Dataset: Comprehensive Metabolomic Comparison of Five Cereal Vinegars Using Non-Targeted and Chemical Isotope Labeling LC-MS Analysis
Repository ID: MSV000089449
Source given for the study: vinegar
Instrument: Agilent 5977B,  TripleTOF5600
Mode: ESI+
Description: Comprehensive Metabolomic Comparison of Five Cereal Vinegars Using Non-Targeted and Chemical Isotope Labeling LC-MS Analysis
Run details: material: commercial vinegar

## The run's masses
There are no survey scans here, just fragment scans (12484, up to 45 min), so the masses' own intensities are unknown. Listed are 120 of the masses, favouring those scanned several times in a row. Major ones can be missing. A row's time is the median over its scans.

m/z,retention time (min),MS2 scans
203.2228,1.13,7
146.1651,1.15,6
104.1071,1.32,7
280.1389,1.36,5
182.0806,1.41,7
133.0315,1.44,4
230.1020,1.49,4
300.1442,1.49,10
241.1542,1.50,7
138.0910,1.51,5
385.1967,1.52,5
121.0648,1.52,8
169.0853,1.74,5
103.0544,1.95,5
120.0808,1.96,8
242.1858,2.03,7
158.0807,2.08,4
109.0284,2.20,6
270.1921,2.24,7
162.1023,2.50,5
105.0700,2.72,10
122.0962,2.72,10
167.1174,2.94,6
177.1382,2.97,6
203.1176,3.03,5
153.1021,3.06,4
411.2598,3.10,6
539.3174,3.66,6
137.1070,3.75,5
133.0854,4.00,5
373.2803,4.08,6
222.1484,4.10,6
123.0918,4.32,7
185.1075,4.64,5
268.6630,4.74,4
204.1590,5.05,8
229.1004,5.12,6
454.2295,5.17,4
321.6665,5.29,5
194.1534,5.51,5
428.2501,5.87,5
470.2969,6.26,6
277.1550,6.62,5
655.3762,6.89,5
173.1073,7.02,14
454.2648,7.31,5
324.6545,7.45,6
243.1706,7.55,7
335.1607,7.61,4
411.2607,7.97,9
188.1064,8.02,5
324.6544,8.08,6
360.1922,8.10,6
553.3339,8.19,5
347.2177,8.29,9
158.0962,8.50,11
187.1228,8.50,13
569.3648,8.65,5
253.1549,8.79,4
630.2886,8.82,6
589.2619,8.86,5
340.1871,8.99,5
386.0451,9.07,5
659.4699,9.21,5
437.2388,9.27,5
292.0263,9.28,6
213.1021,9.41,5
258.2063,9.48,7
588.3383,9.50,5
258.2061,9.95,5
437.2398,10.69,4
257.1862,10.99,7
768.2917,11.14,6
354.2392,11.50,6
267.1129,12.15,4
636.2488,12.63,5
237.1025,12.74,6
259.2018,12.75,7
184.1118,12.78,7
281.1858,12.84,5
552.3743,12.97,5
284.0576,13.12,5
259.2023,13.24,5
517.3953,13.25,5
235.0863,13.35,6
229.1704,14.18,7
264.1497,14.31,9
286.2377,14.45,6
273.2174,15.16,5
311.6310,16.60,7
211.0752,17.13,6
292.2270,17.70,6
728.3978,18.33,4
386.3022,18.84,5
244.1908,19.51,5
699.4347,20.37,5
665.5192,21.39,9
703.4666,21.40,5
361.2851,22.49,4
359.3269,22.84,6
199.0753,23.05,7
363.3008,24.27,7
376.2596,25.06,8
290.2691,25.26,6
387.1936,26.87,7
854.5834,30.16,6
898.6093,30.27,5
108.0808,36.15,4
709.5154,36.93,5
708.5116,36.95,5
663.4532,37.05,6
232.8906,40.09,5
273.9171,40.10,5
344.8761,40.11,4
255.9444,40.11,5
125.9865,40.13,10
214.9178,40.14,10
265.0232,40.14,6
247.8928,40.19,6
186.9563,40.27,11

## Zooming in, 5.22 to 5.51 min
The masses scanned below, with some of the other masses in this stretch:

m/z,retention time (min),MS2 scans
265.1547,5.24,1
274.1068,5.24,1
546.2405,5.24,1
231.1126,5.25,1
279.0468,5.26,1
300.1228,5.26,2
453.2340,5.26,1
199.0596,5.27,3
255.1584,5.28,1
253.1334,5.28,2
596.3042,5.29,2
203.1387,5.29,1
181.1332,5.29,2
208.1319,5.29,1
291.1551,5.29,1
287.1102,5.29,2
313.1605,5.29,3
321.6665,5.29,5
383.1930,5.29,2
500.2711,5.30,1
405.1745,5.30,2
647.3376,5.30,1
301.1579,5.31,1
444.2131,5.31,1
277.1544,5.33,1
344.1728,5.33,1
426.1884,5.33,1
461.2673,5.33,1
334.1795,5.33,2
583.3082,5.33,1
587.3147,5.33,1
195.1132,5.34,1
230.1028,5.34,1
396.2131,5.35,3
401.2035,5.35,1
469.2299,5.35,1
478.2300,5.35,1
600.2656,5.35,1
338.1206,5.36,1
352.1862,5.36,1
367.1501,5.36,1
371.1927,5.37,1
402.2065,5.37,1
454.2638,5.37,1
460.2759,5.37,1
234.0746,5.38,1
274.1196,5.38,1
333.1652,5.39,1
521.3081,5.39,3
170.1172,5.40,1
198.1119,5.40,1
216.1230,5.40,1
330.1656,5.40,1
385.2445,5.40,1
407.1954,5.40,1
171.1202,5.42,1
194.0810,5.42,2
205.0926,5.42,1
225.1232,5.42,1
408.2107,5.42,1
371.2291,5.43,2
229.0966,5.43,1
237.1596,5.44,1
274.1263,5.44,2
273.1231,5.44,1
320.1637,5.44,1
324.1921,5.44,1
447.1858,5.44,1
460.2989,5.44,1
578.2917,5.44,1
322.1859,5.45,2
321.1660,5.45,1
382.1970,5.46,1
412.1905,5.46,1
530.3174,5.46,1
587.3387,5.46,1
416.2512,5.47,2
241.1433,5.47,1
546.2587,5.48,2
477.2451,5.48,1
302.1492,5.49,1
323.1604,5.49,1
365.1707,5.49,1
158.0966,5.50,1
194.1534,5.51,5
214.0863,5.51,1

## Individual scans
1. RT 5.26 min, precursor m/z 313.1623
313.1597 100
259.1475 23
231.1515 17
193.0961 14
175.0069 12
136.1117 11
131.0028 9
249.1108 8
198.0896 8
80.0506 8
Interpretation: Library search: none. No confident formula. Low-mass fragments fit 136.1117 C9H14N+, 80.0506 C5H6N+.

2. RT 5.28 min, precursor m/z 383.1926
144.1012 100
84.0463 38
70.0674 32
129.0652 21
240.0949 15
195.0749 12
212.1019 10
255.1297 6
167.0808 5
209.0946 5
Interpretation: C17H27N4O6+; most likely C17H26N4O6 as [M+H]+. No structure assigned. (p = 0.96).
Peak assignments: 129.0652 C5H9N2O2+ | 144.1012 C7H14NO2+ | 167.0808 C8H11N2O2+ | 212.1019 C9H14N3O3+ | 255.1297 C7H19N4O6+
Chance of each structure for C17H26N4O6 [M+H]+: CCOC(=O)C1CCCN1C(=O)C(CCC(N)=O)NC(=O)C1CCC(=O)N1 (in silico) 21% | something else 79%

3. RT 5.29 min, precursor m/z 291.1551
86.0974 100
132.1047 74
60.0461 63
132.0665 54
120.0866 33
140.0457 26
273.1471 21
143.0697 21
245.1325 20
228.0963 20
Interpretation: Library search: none. No confident formula. Low-mass fragments fit 86.0974 C5H12N+. Possible markers: 86.0974 (leucine or isoleucine immonium).

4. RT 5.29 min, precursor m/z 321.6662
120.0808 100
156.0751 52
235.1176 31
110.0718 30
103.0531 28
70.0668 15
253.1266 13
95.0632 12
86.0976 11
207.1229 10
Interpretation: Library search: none. No confident formula. Low-mass fragments fit 120.0808 C8H10N+, 86.0976 C5H12N+. Possible markers: 120.0808 (phenylalanine immonium).

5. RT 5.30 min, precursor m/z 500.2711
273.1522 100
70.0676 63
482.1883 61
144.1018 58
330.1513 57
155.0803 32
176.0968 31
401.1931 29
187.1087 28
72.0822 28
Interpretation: Ion formula probably C22H38N5O8+. The call may need more than this one scan. (p = 0.68).
Peak assignments: 144.1018 C7H14NO2+ | 187.1087 C8H15N2O3+ | 273.1522 C20H19N+• | 330.1513 C13H22N4O6+• | 401.1931 C18H29N2O8+

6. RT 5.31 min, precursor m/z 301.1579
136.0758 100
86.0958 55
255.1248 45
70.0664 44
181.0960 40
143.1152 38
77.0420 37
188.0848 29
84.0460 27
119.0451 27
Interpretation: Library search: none. No confident formula. Low-mass fragments fit 86.0958 C5H12N+, 70.0664 C4H8N+. Possible markers: 86.0958 (leucine or isoleucine immonium), 70.0664 (proline immonium).

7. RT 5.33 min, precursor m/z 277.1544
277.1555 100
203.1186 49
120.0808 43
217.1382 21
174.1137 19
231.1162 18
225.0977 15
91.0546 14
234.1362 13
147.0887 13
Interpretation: C15H21N2O3+; most likely C15H20N2O3 as [M+H]+. No structure assigned. (p = 0.80).
Peak assignments: 91.0546 C7H7+ | 120.0808 C8H10N+ | 174.1137 C8H16NO3+ | 203.1186 C12H15N2O+ | 234.1362 C13H18N2O2+• | 277.1555 C15H21N2O3+ precursor

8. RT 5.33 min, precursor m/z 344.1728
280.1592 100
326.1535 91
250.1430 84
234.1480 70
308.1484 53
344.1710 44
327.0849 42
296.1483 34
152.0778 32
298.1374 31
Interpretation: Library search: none. No confident formula.

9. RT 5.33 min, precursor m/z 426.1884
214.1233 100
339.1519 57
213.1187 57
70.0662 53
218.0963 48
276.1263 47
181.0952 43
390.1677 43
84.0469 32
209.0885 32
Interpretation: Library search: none. No confident formula. Losses from the precursor: 2 H2O to 390.1677. Low-mass fragments fit 70.0662 C4H8N+. Possible markers: 70.0662 (proline immonium).

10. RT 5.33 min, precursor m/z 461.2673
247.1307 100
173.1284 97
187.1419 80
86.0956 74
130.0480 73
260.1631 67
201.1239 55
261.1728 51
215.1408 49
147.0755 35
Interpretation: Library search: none. No confident formula. Low-mass fragments fit 147.0755 C5H11N2O3+, 86.0956 C5H12N+. Possible markers: 86.0956 (leucine or isoleucine immonium).

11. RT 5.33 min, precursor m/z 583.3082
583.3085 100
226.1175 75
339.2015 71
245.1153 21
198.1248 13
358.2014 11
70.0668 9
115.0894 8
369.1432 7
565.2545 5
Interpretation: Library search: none. No confident formula.

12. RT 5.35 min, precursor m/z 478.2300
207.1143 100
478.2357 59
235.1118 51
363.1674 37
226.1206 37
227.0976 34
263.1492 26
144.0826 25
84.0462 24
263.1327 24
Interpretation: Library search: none. No confident formula.

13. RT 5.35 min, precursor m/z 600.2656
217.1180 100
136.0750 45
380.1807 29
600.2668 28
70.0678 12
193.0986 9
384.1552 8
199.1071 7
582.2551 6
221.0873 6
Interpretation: C29H38N5O9+; most likely C29H37N5O9 as [M+H]+. No structure assigned. (p = 0.94). Class: Polypeptides.
Peak assignments: 136.0750 C8H10NO+ | 193.0986 C10H13N2O2+ | 199.1071 C9H15N2O3+ | 217.1180 C9H17N2O4+ | 221.0873 C6H13N4O5+ | 380.1807 C18H26N3O6+ | 384.1552 C20H22N3O5+ | 582.2551 C29H36N5O8+ | 600.2668 C29H38N5O9+ precursor
Chance of each structure for C29H37N5O9 [M+H]+: Gluten exorphin A5, CC(O)C(NC(=O)C1CCCN1C(=O)C(Cc1ccc(O)cc1)NC(=O)C(Cc1ccc(O)cc1)NC(=O)CN)C(=O)O 36% | CC(O)C(NC(=O)C1CCCN1C(=O)C(Cc1ccc(O)cc1)NC(=O)CNC(=O)C(N)Cc1ccc(O)cc1)C(=O)O (in silico) 7% | something else 57%

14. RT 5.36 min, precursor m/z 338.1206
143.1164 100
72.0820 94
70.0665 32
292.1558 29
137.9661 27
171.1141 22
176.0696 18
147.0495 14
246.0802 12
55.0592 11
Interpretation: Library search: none. No confident formula. Losses from the precursor: C6H10O5 to 176.0696. Low-mass fragments fit 72.0820 C4H10N+.

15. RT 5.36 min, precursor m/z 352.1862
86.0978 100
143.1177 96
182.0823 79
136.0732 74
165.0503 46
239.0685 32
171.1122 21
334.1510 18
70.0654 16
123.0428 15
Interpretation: The ion is C17H26N3O5+. (p = 1.00).
Peak assignments: 70.0654 C4H8N+ | 123.0428 C5H5N3O+• | 143.1177 C7H15N2O+ | 165.0503 C4H9N2O5+ | 171.1122 C8H15N2O2+ | 182.0823 C9H12NO3+ | 334.1510 C17H22N2O5+•

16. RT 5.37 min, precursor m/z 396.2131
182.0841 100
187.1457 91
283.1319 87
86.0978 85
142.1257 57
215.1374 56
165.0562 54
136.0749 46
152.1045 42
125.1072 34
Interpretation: [M+H]+ of C19H29N3O6; a weak lead is Ile-Thr-Tyr, CCC(C)C(N)C(=O)NC(C(=O)NC(Cc1ccc(O)cc1)C(=O)O)C(C)O or something close to it. (p = 0.51).
Peak assignments: 125.1072 C7H13N2+ | 136.0749 C8H10NO+ | 165.0562 C12H7N+• | 182.0841 C12H10N2+• | 215.1374 C10H19N2O3+ | 283.1319 C18H19O3+

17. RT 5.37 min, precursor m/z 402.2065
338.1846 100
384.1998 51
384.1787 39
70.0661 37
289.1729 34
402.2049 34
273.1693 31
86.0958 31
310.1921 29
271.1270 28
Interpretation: Ion formula probably C17H29N4O7+. The selected precursor is its M+1 isotope peak.

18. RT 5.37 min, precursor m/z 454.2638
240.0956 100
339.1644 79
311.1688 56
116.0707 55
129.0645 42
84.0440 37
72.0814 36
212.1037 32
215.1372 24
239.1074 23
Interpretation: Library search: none. No confident formula. Low-mass fragments fit 116.0707 C5H10NO2+, 84.0440 C4H6NO+, 72.0814 C4H10N+. Possible markers: 84.0440 (glutamate or glutamine fragment).

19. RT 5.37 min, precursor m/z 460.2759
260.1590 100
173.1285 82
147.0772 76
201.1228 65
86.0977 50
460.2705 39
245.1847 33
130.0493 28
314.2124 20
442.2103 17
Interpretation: C20H38N5O7+; most likely C20H37N5O7 as [M+H]+. No structure assigned. (p = 0.95).
Peak assignments: 130.0493 C5H8NO3+ | 147.0772 C5H11N2O3+ | 173.1285 C8H17N2O2+ | 201.1228 C9H17N2O3+ | 260.1590 C11H22N3O4+ | 314.2124 C18H26N4O+•

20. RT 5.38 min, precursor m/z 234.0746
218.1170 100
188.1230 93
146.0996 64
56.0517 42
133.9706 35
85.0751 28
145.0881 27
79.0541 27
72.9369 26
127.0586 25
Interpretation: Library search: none. No confident formula. Low-mass fragments fit 85.0751 C4H9N2+, 79.0541 C6H7+.

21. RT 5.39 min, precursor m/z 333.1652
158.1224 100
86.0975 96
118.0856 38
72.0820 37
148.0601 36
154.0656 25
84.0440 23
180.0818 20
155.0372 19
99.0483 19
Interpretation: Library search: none. No confident formula. Low-mass fragments fit 118.0856 C5H12NO2+, 86.0975 C5H12N+, 84.0440 C4H6NO+, 72.0820 C4H10N+. Possible markers: 86.0975 (leucine or isoleucine immonium), 84.0440 (glutamate or glutamine fragment).

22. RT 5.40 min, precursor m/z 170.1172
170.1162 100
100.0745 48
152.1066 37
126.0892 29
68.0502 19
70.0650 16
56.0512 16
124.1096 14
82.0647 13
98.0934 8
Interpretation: C9H16NO2+; most likely C9H15NO2 as [M+H]+. No structure assigned. (p = 0.98).
Peak assignments: 68.0502 C4H6N+ | 70.0650 C4H8N+ | 82.0647 C5H8N+ | 100.0745 C5H10NO+ | 152.1066 C9H14NO+ | 170.1162 C9H16NO2+ precursor

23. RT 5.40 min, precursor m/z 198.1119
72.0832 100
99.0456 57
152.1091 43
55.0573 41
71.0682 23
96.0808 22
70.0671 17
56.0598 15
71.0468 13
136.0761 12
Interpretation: Ion formula probably C10H16NO3+. Some main peaks are unassigned, so the spectrum may be mixed.

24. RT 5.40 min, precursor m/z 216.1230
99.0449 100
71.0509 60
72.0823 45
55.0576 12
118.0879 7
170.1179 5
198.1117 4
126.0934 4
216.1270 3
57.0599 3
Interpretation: Ion formula probably C10H18NO4+. Another ion of the same compound would help confirm this.

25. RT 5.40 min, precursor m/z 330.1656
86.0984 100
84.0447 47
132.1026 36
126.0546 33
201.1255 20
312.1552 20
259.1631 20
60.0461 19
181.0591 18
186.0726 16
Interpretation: Ion formula probably C14H24N3O6+. (p = 0.81).
Peak assignments: 84.0447 C4H6NO+ | 126.0546 C6H8NO2+ | 132.1026 C6H14NO2+ | 186.0726 C3H12N3O6+ | 201.1255 C12H15N3+• | 312.1552 C14H22N3O5+

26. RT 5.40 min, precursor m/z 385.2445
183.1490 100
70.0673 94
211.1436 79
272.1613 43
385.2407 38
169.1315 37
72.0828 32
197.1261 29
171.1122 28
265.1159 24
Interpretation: C18H33N4O5+; most likely C18H32N4O5 as [M+H]+. No structure assigned. (p = 0.88).
Peak assignments: 171.1122 C8H15N2O2+ | 183.1490 C10H19N2O+ | 211.1436 C11H19N2O2+ | 272.1613 C12H22N3O4+ | 385.2407 C18H33N4O5+ precursor

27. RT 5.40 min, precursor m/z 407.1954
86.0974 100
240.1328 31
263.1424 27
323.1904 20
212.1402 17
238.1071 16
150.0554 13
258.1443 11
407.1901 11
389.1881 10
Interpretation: C16H31N4O6S+; most likely C16H30N4O6S as [M+H]+. No structure assigned. (p = 0.91). Class: Polypeptides.
Peak assignments: 86.0974 C5H12N+ | 150.0554 C8H8NO2+ | 212.1402 C10H18N3O2+ | 238.1071 C12H16NO4+ | 240.1328 C11H18N3O3+ | 258.1443 C11H20N3O4+ | 263.1424 C11H23N2O3S+ | 389.1881 C16H29N4O5S+

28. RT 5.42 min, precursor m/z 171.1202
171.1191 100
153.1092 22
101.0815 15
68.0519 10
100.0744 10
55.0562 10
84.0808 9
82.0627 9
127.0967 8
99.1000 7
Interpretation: Ion formula probably C9H16NO2+. The selected precursor is its M+1 isotope peak.

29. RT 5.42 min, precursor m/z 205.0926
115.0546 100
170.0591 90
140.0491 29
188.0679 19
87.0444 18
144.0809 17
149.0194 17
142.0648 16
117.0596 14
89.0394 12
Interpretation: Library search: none. No confident formula. Low-mass fragments fit 144.0809 C10H10N+.

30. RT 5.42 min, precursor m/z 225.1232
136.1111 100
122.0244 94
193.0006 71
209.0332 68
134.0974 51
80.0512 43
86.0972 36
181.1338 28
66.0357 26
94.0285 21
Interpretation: C11H17N2O3+; most likely C11H16N2O3 as [M+H]+. No structure assigned. (p = 0.71).
Peak assignments: 86.0972 C5H12N+ | 94.0285 C5H4NO+ | 122.0244 C6H4NO2+ | 134.0974 C9H12N+ | 136.1111 C9H14N+ | 181.1338 C10H17N2O+

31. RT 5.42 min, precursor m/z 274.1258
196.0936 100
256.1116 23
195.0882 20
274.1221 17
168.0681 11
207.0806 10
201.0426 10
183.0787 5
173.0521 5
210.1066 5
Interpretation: The ion is C15H17N2O3+. The selected precursor is its M+1 isotope peak.

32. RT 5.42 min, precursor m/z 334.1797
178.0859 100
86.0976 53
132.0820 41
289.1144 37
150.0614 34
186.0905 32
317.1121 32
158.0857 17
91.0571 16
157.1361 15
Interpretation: C14H28N3O4S+; most likely C14H27N3O4S as [M+H]+. No structure assigned. This scan alone may not settle the call. (p = 0.74).
Peak assignments: 86.0976 C5H12N+ | 91.0571 C4H11S+ | 132.0820 C9H10N+ | 178.0859 C10H12NO2+ | 186.0905 C12H12NO+
Chance of each structure for C14H27N3O4S [M+H]+: Ala-Leu-Met, CSCCC(NC(=O)C(CC(C)C)NC(=O)C(C)N)C(=O)O 15% | Ala-Ile-Met, CCC(C)C(NC(=O)C(C)N)C(=O)NC(CCSC)C(=O)O 9% | something else 76%

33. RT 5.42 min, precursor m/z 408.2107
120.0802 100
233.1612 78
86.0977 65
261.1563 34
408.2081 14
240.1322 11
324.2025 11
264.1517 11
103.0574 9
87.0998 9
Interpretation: C20H30N3O6+; most likely C20H29N3O6 as [M+H]+. No structure assigned. (p = 0.95). Class: Polypeptides.
Peak assignments: 86.0977 C5H12N+ | 120.0802 C8H10N+ | 264.1517 C19H20O+• | 324.2025 C17H28N2O4+•
Chance of each structure for C20H29N3O6 [M+H]+: Leu-Phe-Glu, CC(C)CC(N)C(=O)NC(Cc1ccccc1)C(=O)NC(CCC(=O)O)C(=O)O 28% | Ile-Phe-Glu, CCC(C)C(N)C(=O)NC(Cc1ccccc1)C(=O)NC(CCC(=O)O)C(=O)O 17% | something else 55%

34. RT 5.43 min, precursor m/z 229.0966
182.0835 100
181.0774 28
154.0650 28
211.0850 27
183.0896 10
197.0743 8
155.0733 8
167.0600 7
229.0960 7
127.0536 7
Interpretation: The ion is C13H13N2O2+. (p = 1.00).
Peak assignments: 127.0536 C10H7+ | 154.0650 C11H8N+ | 167.0600 C11H7N2+ | 181.0774 C12H9N2+ | 182.0835 C12H10N2+• | 229.0960 C13H13N2O2+ precursor

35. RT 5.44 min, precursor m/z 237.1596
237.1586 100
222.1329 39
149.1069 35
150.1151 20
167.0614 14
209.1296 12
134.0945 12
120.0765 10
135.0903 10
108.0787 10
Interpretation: C13H21N2O2+; most likely C13H20N2O2 as [M+H]+. No structure assigned.

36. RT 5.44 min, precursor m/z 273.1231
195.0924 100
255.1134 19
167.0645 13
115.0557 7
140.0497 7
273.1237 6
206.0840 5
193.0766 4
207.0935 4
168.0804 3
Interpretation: [M+H]+ of C15H16N2O3; a weak lead is 4-(9H-Pyrido[3,4-b]indol-1-yl)-1,2,4-butanetriol, OCC(O)CC(O)c1nccc2c1[nH]c1ccccc12 or something close to it. (p = 0.52). Class: Harmala alkaloids.
Peak assignments: 140.0497 C10H6N+ | 195.0924 C13H11N2+ | 255.1134 C15H15N2O2+ | 273.1237 C15H17N2O3+ precursor
Chance of each structure for C15H16N2O3 [M+H]+: 4-(9H-Pyrido[3,4-b]indol-1-yl)-1,2,4-butanetriol, OCC(O)CC(O)c1nccc2c1[nH]c1ccccc12 38% | OCC(O)C(O)Cc1nccc2c1[nH]c1ccccc12 (in silico) 4% | something else 58%

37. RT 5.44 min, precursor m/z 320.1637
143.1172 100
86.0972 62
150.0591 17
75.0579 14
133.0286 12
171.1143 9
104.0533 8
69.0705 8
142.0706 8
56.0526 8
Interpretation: C13H26N3O4S+; most likely C13H25N3O4S as [M+H]+. No structure assigned. (p = 0.95).
Peak assignments: 69.0705 C5H9+ | 86.0972 C5H12N+ | 104.0533 C4H10NS+ | 133.0286 C8H5O2+ | 143.1172 C7H15N2O+ | 150.0591 C5H12NO2S+
Chance of each structure for C13H25N3O4S [M+H]+: Gly-Ile-Met, CCC(C)C(NC(=O)CN)C(=O)NC(CCSC)C(=O)O 17% | something else 83%

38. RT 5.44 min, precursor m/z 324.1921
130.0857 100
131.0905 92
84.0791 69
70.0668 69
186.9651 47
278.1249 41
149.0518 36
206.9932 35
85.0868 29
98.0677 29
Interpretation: Ion formula probably C14H28NO7+. The selected precursor is its M+2 isotope peak.

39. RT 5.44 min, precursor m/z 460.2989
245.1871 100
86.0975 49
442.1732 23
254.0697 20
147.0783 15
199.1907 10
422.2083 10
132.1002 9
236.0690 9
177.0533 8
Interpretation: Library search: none. No confident formula. Low-mass fragments fit 86.0975 C5H12N+. Possible markers: 86.0975 (leucine or isoleucine immonium).

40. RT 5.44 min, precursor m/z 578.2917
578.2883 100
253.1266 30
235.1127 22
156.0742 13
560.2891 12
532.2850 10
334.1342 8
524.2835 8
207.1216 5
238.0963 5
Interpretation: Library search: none. No confident formula. Losses from the precursor: CH2O2 to 532.2850.

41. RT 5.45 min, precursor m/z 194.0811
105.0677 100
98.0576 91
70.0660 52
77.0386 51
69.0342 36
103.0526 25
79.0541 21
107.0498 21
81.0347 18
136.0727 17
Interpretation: C10H12NO3+; most likely C10H11NO3 as [M+H]+. No structure assigned. Some main peaks are unassigned, so the spectrum may be mixed.

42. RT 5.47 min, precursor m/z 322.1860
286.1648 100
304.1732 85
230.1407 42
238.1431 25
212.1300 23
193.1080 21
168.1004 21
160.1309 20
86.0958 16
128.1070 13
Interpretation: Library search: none. No confident formula. Losses from the precursor: 2 H2O to 286.1648. Low-mass fragments fit 86.0958 C5H12N+. Possible markers: 86.0958 (leucine or isoleucine immonium).

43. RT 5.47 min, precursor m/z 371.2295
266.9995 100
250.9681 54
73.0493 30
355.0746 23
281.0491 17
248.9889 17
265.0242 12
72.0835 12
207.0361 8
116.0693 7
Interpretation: Likely siloxane background ion. (p = 0.95)

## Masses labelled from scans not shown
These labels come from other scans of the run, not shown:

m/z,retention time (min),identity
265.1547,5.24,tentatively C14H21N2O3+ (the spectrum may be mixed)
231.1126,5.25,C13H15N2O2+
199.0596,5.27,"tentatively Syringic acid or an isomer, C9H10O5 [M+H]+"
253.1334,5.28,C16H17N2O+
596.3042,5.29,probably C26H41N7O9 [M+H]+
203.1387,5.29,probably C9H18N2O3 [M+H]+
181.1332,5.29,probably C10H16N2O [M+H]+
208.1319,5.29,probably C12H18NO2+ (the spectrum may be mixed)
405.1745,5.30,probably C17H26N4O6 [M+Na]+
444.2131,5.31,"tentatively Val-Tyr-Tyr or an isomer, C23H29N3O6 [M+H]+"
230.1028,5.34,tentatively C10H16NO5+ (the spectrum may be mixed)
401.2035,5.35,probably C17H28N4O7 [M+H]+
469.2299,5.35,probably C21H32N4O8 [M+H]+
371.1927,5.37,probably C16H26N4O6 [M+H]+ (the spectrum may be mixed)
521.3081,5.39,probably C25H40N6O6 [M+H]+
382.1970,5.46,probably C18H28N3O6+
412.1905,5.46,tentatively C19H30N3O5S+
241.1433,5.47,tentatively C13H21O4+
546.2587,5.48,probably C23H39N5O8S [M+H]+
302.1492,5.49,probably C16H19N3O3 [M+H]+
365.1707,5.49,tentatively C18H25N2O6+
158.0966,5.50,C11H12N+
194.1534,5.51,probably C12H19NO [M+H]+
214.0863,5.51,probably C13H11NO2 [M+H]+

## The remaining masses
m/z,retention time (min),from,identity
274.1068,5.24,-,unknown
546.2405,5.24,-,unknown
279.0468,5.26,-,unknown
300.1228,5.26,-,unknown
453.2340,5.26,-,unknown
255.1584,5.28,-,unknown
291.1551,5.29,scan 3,unknown
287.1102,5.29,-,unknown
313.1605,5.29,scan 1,unknown
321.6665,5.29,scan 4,unknown
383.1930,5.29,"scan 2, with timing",probably [M+H-H2O]+ of the molecule that gives 401.2035 (C17H28N4O7)
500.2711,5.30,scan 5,tentatively C22H38N5O8+
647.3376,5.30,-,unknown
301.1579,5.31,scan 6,unknown
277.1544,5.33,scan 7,probably C15H20N2O3 [M+H]+
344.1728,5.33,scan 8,unknown
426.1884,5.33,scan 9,unknown
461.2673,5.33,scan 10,unknown
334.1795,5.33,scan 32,probably C14H27N3O4S [M+H]+
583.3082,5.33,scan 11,unknown
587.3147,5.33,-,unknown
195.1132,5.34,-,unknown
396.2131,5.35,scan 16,"tentatively Ile-Thr-Tyr or an isomer, C19H29N3O6 [M+H]+"
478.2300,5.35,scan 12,unknown
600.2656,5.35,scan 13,probably C29H37N5O9 [M+H]+
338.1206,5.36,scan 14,unknown
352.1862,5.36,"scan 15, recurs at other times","C17H26N3O5+ (perhaps background, or a peak's tail)"
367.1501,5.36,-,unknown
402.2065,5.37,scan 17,perhaps an isotope peak of C17H29N4O7+
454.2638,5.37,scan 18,unknown
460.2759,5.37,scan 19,probably C20H37N5O7 [M+H]+
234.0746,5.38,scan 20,unknown
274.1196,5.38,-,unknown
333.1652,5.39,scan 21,unknown
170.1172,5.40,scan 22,probably C9H15NO2 [M+H]+
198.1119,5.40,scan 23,tentatively C10H16NO3+ (the spectrum may be mixed)
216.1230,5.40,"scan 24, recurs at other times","tentatively C10H18NO4+ (perhaps background, or a peak's tail)"
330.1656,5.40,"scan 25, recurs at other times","tentatively C14H24N3O6+ (perhaps background, or a peak's tail)"
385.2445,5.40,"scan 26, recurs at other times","probably C18H32N4O5 [M+H]+ (perhaps background, or a peak's tail)"
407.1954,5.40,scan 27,probably C16H30N4O6S [M+H]+
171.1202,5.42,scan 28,perhaps an isotope peak of C9H16NO2+
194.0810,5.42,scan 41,probably C10H11NO3 [M+H]+ (the spectrum may be mixed)
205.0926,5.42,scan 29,unknown
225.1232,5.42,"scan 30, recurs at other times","probably C11H16N2O3 [M+H]+ (perhaps background, or a peak's tail)"
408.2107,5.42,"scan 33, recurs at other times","probably C20H29N3O6 [M+H]+ (perhaps background, or a peak's tail)"
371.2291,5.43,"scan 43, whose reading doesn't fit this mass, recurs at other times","unknown (perhaps background, or a peak's tail)"
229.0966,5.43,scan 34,C13H13N2O2+
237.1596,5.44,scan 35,probably C13H20N2O2 [M+H]+
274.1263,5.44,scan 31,perhaps an isotope peak of C15H17N2O3+
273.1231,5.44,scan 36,"tentatively 4-(9H-Pyrido[3,4-b]indol-1-yl)-1,2,4-butanetriol or an isomer, C15H16N2O3 [M+H]+"
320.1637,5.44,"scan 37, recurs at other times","probably C13H25N3O4S [M+H]+ (perhaps background, or a peak's tail)"
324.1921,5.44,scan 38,perhaps an isotope peak of C14H28NO7+
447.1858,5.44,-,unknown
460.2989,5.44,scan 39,unknown
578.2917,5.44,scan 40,unknown
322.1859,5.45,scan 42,unknown
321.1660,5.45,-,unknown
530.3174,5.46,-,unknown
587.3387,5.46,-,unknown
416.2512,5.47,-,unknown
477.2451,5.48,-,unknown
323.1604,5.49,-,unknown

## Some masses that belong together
- At 5.35 min, 2 masses probably come from one molecule, C17H28N4O7: 401.2035 [M+H]+ and 383.1930 [M+H-H2O]+.